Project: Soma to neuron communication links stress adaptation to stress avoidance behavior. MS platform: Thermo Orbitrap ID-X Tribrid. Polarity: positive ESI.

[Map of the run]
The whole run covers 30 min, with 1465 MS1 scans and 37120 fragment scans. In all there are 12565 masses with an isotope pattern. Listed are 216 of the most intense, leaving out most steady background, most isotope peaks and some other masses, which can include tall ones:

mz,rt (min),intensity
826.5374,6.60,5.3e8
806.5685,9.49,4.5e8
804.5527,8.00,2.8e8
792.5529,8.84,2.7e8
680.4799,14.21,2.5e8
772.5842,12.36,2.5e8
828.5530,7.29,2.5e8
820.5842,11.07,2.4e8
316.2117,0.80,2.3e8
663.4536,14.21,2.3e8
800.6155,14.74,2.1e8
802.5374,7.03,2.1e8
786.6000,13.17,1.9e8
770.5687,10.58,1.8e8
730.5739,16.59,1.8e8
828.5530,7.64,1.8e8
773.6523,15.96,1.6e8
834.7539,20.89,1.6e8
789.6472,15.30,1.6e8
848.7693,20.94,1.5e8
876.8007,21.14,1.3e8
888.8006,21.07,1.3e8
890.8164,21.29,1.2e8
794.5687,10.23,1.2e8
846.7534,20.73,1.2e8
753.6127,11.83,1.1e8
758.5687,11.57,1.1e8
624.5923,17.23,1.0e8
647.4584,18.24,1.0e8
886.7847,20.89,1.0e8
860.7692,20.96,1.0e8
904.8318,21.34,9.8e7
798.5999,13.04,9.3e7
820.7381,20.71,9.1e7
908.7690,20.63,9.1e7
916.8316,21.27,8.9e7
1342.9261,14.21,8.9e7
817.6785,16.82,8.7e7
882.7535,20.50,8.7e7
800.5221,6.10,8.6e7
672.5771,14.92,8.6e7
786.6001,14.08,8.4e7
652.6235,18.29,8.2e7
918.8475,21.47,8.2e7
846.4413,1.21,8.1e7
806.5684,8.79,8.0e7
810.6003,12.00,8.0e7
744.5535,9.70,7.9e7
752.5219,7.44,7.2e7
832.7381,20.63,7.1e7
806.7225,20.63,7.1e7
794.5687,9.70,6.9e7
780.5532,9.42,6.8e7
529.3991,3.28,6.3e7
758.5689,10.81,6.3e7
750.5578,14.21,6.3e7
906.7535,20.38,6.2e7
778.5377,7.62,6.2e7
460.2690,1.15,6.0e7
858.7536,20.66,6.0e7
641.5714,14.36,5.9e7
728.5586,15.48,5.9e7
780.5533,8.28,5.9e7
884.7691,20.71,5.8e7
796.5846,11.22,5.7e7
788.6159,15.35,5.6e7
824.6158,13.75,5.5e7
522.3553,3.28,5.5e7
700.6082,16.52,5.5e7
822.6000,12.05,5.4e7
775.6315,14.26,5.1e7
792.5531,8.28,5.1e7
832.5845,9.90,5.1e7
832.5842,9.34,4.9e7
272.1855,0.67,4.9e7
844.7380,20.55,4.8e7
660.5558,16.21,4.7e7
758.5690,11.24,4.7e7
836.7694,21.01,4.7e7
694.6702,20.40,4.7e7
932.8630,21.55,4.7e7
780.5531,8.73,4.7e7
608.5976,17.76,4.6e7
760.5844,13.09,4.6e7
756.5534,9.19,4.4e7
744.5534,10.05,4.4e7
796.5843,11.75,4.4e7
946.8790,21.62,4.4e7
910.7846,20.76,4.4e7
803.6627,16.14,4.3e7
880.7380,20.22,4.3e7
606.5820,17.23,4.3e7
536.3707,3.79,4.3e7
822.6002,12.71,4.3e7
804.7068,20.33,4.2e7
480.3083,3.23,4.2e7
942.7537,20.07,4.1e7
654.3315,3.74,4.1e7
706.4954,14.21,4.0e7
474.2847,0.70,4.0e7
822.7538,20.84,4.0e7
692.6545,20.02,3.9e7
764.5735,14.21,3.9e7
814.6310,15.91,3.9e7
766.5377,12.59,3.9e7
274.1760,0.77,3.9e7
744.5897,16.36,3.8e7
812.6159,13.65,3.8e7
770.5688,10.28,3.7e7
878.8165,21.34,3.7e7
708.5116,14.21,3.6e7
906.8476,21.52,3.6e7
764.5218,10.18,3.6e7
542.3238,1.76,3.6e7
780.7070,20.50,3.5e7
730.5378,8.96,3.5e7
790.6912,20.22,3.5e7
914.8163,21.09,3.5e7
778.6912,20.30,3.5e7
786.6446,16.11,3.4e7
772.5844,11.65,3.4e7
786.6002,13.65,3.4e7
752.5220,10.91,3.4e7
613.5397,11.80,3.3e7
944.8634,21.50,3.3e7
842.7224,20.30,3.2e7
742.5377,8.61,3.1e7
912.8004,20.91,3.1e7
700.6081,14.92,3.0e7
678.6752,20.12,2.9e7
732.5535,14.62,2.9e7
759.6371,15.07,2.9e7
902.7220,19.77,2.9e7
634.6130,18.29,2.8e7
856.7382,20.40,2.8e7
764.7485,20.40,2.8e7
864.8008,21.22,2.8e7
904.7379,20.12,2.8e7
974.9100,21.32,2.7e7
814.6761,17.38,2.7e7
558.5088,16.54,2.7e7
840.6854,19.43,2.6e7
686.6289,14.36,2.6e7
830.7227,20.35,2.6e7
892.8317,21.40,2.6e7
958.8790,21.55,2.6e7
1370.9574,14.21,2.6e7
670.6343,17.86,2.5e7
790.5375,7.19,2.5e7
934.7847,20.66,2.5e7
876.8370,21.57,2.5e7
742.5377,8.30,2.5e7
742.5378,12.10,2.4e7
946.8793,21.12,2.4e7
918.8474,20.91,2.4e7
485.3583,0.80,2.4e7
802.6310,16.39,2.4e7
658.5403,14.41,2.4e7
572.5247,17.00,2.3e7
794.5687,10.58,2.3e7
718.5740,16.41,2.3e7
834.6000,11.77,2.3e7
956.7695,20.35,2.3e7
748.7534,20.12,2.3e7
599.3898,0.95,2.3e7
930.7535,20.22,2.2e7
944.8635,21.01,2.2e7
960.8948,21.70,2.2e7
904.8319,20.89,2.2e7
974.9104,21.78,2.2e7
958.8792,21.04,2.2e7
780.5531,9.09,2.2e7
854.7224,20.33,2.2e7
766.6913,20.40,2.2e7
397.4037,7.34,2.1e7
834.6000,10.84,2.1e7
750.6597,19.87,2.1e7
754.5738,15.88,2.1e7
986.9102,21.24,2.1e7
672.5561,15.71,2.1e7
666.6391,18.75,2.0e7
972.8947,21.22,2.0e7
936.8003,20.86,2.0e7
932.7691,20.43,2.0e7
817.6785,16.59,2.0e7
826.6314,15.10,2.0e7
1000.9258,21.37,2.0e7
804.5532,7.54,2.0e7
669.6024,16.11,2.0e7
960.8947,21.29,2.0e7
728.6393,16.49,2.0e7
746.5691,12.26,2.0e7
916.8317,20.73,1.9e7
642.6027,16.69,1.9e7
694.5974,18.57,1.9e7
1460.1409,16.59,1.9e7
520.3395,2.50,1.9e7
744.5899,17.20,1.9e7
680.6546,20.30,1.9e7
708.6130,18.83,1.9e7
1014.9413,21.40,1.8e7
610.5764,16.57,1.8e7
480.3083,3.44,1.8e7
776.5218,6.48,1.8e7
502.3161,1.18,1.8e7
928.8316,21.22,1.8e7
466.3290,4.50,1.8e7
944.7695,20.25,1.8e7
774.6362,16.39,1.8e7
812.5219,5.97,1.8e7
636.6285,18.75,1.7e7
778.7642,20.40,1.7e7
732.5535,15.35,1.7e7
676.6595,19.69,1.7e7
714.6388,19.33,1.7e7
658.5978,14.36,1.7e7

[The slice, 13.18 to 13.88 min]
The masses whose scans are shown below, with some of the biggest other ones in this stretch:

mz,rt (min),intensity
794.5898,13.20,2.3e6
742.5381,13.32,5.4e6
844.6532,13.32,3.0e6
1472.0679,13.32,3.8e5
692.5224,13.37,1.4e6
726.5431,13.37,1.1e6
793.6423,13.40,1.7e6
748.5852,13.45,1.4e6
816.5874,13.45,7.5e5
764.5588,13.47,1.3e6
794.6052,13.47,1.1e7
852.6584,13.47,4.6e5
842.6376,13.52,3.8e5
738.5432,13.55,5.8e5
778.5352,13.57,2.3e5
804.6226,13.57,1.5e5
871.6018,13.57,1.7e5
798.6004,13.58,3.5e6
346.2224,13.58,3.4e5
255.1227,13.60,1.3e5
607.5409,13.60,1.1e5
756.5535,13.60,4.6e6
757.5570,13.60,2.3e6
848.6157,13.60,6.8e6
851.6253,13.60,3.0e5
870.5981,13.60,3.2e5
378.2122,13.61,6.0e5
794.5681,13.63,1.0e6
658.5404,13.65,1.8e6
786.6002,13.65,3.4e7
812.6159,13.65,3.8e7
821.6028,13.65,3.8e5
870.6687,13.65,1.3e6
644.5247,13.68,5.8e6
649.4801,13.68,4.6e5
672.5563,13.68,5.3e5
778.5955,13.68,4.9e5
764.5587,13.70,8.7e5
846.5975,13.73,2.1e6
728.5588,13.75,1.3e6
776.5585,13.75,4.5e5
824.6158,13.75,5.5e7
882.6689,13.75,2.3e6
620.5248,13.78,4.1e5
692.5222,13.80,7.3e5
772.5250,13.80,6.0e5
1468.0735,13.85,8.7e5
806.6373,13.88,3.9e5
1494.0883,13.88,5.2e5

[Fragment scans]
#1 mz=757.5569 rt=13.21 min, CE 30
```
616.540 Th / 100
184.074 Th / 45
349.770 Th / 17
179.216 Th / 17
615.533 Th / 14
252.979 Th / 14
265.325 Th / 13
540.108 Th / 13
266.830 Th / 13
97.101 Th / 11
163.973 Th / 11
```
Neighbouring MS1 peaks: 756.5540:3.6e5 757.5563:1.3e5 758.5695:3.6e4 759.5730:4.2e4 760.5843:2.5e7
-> Composition C42H79NO8P+; not identified further. Likely class: Glycerophospholipids. The selected precursor is its M+1 isotope peak.

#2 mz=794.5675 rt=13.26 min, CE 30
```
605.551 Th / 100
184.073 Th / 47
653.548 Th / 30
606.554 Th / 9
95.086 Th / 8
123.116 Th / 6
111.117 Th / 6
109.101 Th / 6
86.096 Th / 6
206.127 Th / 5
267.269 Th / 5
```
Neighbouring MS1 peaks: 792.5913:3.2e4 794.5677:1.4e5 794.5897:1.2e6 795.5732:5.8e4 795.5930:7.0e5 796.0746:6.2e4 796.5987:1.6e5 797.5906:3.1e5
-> Composition C43H82NNaO8P+; not identified further. Likely class: Glycerophospholipids. Another ion of the same compound would help confirm this.
Annotated peaks:
86.096 = C5H12N+
95.086 = C7H11+
109.101 = C8H13+
111.117 = C8H15+
123.116 = C9H15+
605.551 = C39H73O4+ (loss of C4H9NNaO4P)

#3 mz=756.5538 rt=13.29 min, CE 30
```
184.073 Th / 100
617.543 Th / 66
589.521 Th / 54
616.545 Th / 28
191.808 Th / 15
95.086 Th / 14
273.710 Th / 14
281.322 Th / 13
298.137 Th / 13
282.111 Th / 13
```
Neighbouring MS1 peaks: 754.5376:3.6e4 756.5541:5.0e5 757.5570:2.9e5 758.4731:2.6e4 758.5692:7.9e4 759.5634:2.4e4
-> Level 3: PC 34:3 | C42H78NO8P | [M+H]+.
Annotated peaks:
95.086 = C7H11+
184.073 = C5H15NO4P+
589.521 = C41H67NO+•

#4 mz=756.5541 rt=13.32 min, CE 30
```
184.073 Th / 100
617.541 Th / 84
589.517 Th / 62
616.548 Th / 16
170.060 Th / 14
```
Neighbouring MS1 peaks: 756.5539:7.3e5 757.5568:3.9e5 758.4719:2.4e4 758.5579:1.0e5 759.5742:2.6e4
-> phosphatidylcholine; PC 34:3; C42H78NO8P; [M+H]+.
Annotated peaks:
170.060 = C11H8NO+
184.073 = C5H15NO4P+
589.517 = C38H69O4+ (loss of C4H10NO4P)

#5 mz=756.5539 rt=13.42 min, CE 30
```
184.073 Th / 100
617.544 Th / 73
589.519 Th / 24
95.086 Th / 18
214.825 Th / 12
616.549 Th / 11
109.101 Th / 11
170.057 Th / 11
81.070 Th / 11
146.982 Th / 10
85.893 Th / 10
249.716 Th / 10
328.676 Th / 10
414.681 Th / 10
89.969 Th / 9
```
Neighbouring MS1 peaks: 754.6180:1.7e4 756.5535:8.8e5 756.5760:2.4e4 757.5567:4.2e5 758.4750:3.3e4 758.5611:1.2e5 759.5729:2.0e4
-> Probably PC 34:3, C42H78NO8P, as [M+H]+.
Annotated peaks:
81.070 = C6H9+
95.086 = C7H11+
109.101 = C8H13+
170.057 = C4H13NO4P+
184.073 = C5H15NO4P+
589.519 = C38H69O4+ (loss of C4H10NO4P)

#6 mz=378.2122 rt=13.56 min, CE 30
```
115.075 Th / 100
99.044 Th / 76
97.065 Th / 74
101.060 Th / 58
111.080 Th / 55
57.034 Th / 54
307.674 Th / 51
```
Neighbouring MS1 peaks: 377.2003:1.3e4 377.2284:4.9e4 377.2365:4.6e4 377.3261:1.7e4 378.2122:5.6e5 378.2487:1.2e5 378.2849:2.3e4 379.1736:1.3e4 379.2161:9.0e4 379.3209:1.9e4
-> Ion C17H32NO8+, likely [M+NH4]+ of C17H28O8; structure open.
Annotated peaks:
57.034 = C3H5O+
97.065 = C6H9O+
99.044 = C5H7O2+
101.060 = C5H9O2+
111.080 = C7H11O+
115.075 = C6H11O2+
Candidates for C17H28O8 [M+NH4]+, with the chance of each:
C(OCC(COCC1CO1)(COCC1CO1)COCC1CO1)C1CO1 (20%)
CCC(=O)OCC(COC(=O)CC)(COC(=O)CC)COC(=O)CC (5%)
other (75%)

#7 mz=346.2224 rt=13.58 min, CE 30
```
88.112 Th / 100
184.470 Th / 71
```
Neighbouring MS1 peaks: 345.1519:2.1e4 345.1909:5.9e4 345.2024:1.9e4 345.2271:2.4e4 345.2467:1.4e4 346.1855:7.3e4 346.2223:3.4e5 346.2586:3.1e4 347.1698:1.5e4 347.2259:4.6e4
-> Tentative composition C17H32NO6+. A better scan would help confirm this.
Annotated peaks:
88.112 = C5H14N+

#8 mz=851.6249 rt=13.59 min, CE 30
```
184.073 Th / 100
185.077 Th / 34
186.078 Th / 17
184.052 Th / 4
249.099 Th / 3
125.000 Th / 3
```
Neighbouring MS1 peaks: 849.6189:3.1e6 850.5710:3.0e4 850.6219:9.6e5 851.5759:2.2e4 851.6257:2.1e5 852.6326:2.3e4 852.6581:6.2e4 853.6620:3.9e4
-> Tentative composition C48H88N2O8P+. Another ion of the same compound would help confirm this.
Annotated peaks:
184.073 = C5H15NO4P+

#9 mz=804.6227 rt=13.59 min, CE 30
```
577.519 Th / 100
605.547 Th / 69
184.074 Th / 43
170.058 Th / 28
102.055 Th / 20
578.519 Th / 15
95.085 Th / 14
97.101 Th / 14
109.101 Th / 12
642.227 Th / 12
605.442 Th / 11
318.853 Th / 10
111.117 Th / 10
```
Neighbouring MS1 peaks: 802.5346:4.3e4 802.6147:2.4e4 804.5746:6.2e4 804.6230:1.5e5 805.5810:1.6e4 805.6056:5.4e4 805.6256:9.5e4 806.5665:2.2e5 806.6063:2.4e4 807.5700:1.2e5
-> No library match. No confident formula. By mass alone: 111.117 C8H15+, 109.101 C8H13+, 97.101 C7H13+, 95.085 C7H11+.

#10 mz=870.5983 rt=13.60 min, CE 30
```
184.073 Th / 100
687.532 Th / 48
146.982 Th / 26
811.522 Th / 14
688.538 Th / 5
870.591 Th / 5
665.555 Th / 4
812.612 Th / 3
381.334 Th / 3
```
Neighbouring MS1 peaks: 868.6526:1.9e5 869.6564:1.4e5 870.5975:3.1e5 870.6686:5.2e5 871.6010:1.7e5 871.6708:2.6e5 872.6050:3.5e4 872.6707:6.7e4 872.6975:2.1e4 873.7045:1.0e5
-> Tentative composition C49H86NNaO8P+. Likely class: Glycerophospholipids. The spectrum may be mixed.
Annotated peaks:
146.982 = C2H5NaO4P+
811.522 = C46H77NaO8P+ (loss of C3H9N)
870.591 = precursor

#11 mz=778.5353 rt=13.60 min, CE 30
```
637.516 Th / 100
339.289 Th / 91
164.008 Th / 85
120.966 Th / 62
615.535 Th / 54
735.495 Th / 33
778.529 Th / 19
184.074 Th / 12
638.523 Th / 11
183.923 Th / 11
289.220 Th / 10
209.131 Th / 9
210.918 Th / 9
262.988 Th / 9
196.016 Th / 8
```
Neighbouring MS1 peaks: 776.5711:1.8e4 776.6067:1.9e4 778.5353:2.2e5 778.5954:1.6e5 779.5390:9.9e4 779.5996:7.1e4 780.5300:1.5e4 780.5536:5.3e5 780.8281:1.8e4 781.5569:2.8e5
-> Composition C42H78NNaO8P+; not identified further. Likely class: Glycerophospholipids.
Annotated peaks:
164.008 = C2H8NNaO4P+
339.289 = C21H39O3+
615.535 = C40H71O4+ (loss of C2H7NNaO4P)
638.523 = C36H74NNaO4P+ (loss of C6H4O4)
778.529 = precursor

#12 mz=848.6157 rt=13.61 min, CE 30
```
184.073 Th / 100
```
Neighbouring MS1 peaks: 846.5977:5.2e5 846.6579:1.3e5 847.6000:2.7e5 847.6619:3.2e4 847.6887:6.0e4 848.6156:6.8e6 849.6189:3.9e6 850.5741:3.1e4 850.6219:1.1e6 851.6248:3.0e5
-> Tentative composition C49H87NO8P+.
Annotated peaks:
184.073 = C5H15NO4P+

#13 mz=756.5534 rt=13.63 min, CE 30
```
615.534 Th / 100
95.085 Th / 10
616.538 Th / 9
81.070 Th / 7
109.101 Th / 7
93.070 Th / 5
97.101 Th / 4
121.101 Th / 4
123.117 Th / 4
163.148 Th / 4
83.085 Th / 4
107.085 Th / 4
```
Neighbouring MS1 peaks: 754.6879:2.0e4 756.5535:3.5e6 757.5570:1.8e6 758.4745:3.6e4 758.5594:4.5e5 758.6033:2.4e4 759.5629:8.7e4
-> [M+H]+ of PE 37:3, C42H78NO8P (rule-based lipid annotation).
Annotated peaks:
81.070 = C6H9+
93.070 = C7H9+
95.085 = C7H11+
97.101 = C7H13+
109.101 = C8H13+
121.101 = C9H13+
123.117 = C9H15+
615.534 = C40H71O4+ (loss of C2H8NO4P)

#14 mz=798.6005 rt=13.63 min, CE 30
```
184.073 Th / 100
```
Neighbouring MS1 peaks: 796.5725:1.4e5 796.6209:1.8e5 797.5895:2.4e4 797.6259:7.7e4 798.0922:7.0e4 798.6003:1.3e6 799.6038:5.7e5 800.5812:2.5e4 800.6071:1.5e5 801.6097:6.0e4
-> Tentative composition C45H85NO8P+.
Annotated peaks:
184.073 = C5H15NO4P+

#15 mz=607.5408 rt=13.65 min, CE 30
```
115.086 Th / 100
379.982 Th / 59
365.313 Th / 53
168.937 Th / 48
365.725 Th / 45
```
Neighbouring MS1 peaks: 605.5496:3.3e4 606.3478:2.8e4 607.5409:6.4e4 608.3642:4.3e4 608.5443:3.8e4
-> Tentative composition C37H71N2O4+.

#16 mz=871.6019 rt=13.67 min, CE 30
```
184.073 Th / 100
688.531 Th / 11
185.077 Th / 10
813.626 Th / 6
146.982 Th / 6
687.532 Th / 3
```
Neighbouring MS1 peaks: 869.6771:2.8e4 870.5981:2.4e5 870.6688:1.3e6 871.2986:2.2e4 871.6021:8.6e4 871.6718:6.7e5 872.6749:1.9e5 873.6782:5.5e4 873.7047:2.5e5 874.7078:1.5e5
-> Tentative composition C49H86NNaO8P+. The selected precursor is its M+1 isotope peak. The spectrum may be mixed.

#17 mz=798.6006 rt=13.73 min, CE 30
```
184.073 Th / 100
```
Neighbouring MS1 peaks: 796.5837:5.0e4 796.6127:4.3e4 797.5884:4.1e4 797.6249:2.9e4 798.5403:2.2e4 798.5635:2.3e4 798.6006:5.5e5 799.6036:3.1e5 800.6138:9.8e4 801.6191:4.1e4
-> Tentative composition C45H85NO8P+.
Annotated peaks:
184.073 = C5H15NO4P+

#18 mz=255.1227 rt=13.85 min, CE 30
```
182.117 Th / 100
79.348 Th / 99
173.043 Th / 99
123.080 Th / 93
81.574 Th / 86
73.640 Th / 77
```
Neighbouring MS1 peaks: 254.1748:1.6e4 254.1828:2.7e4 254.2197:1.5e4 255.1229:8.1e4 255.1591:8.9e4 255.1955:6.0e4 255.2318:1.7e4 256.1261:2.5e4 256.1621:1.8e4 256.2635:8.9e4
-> Tentative composition C13H19O5+. A better scan would help confirm this. The spectrum may be mixed.

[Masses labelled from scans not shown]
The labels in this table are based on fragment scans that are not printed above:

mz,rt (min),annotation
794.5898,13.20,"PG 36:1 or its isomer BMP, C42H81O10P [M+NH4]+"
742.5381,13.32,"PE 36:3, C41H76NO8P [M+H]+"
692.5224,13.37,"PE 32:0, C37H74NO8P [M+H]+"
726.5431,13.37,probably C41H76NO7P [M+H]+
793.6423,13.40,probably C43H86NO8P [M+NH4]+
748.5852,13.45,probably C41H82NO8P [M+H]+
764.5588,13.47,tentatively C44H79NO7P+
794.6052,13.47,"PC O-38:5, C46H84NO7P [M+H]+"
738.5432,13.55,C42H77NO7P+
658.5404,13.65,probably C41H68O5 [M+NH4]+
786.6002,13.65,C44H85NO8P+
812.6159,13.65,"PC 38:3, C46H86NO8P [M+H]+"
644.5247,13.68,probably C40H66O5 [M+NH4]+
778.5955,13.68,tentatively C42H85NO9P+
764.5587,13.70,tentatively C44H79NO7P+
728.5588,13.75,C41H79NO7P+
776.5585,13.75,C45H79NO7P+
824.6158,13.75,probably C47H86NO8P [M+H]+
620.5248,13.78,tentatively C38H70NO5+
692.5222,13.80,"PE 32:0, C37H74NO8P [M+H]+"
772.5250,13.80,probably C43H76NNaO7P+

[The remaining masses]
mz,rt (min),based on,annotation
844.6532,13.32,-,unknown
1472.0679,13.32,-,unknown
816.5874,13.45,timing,probably [M+Na]+ of the molecule that gives 794.6052 (PC O-38:5)
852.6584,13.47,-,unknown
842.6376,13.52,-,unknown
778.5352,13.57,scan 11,C42H78NNaO8P+
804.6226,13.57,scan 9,unknown
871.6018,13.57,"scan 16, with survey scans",probably an isotope peak of 870.5981
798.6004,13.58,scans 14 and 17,tentatively C45H85NO8P+
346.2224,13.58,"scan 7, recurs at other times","tentatively C17H32NO6+ (perhaps background, or a peak's tail)"
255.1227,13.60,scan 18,tentatively C13H19O5+ (the spectrum may be mixed)
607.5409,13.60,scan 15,tentatively C37H71N2O4+
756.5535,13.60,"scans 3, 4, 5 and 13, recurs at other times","PC 34:3, C42H78NO8P [M+H]+ (perhaps background, or a peak's tail)"
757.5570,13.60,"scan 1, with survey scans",probably an isotope peak of 756.5535
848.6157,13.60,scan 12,tentatively C49H87NO8P+
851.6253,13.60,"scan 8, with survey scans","probably an isotope peak of 848.6157, and not the ion that its scan alone suggests"
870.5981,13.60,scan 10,tentatively C49H86NNaO8P+ (the spectrum may be mixed)
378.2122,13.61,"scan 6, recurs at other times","probably C17H28O8 [M+NH4]+ (perhaps background, or a peak's tail)"
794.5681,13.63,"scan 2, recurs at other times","probably C43H82NNaO8P+ (perhaps background, or a peak's tail)"
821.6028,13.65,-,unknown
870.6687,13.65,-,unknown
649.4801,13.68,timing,probably [M+Na]+ of the molecule that gives 644.5247 (C40H66O5)
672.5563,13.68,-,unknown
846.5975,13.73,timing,probably [M+Na]+ of the molecule that gives 824.6158 (C47H86NO8P)
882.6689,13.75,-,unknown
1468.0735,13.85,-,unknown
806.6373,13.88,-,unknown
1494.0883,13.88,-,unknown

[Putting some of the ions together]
- At 13.47 min, 2 masses probably come from one molecule, PC O-38:5 (C46H84NO7P): 794.6052 [M+H]+ and 816.5874 [M+Na]+.
- At 13.68 min, 2 masses probably come from one molecule, C40H66O5: 644.5247 [M+NH4]+ and 649.4801 [M+Na]+.
- At 13.75 min, 2 masses probably come from one molecule, C47H86NO8P: 824.6158 [M+H]+ and 846.5975 [M+Na]+.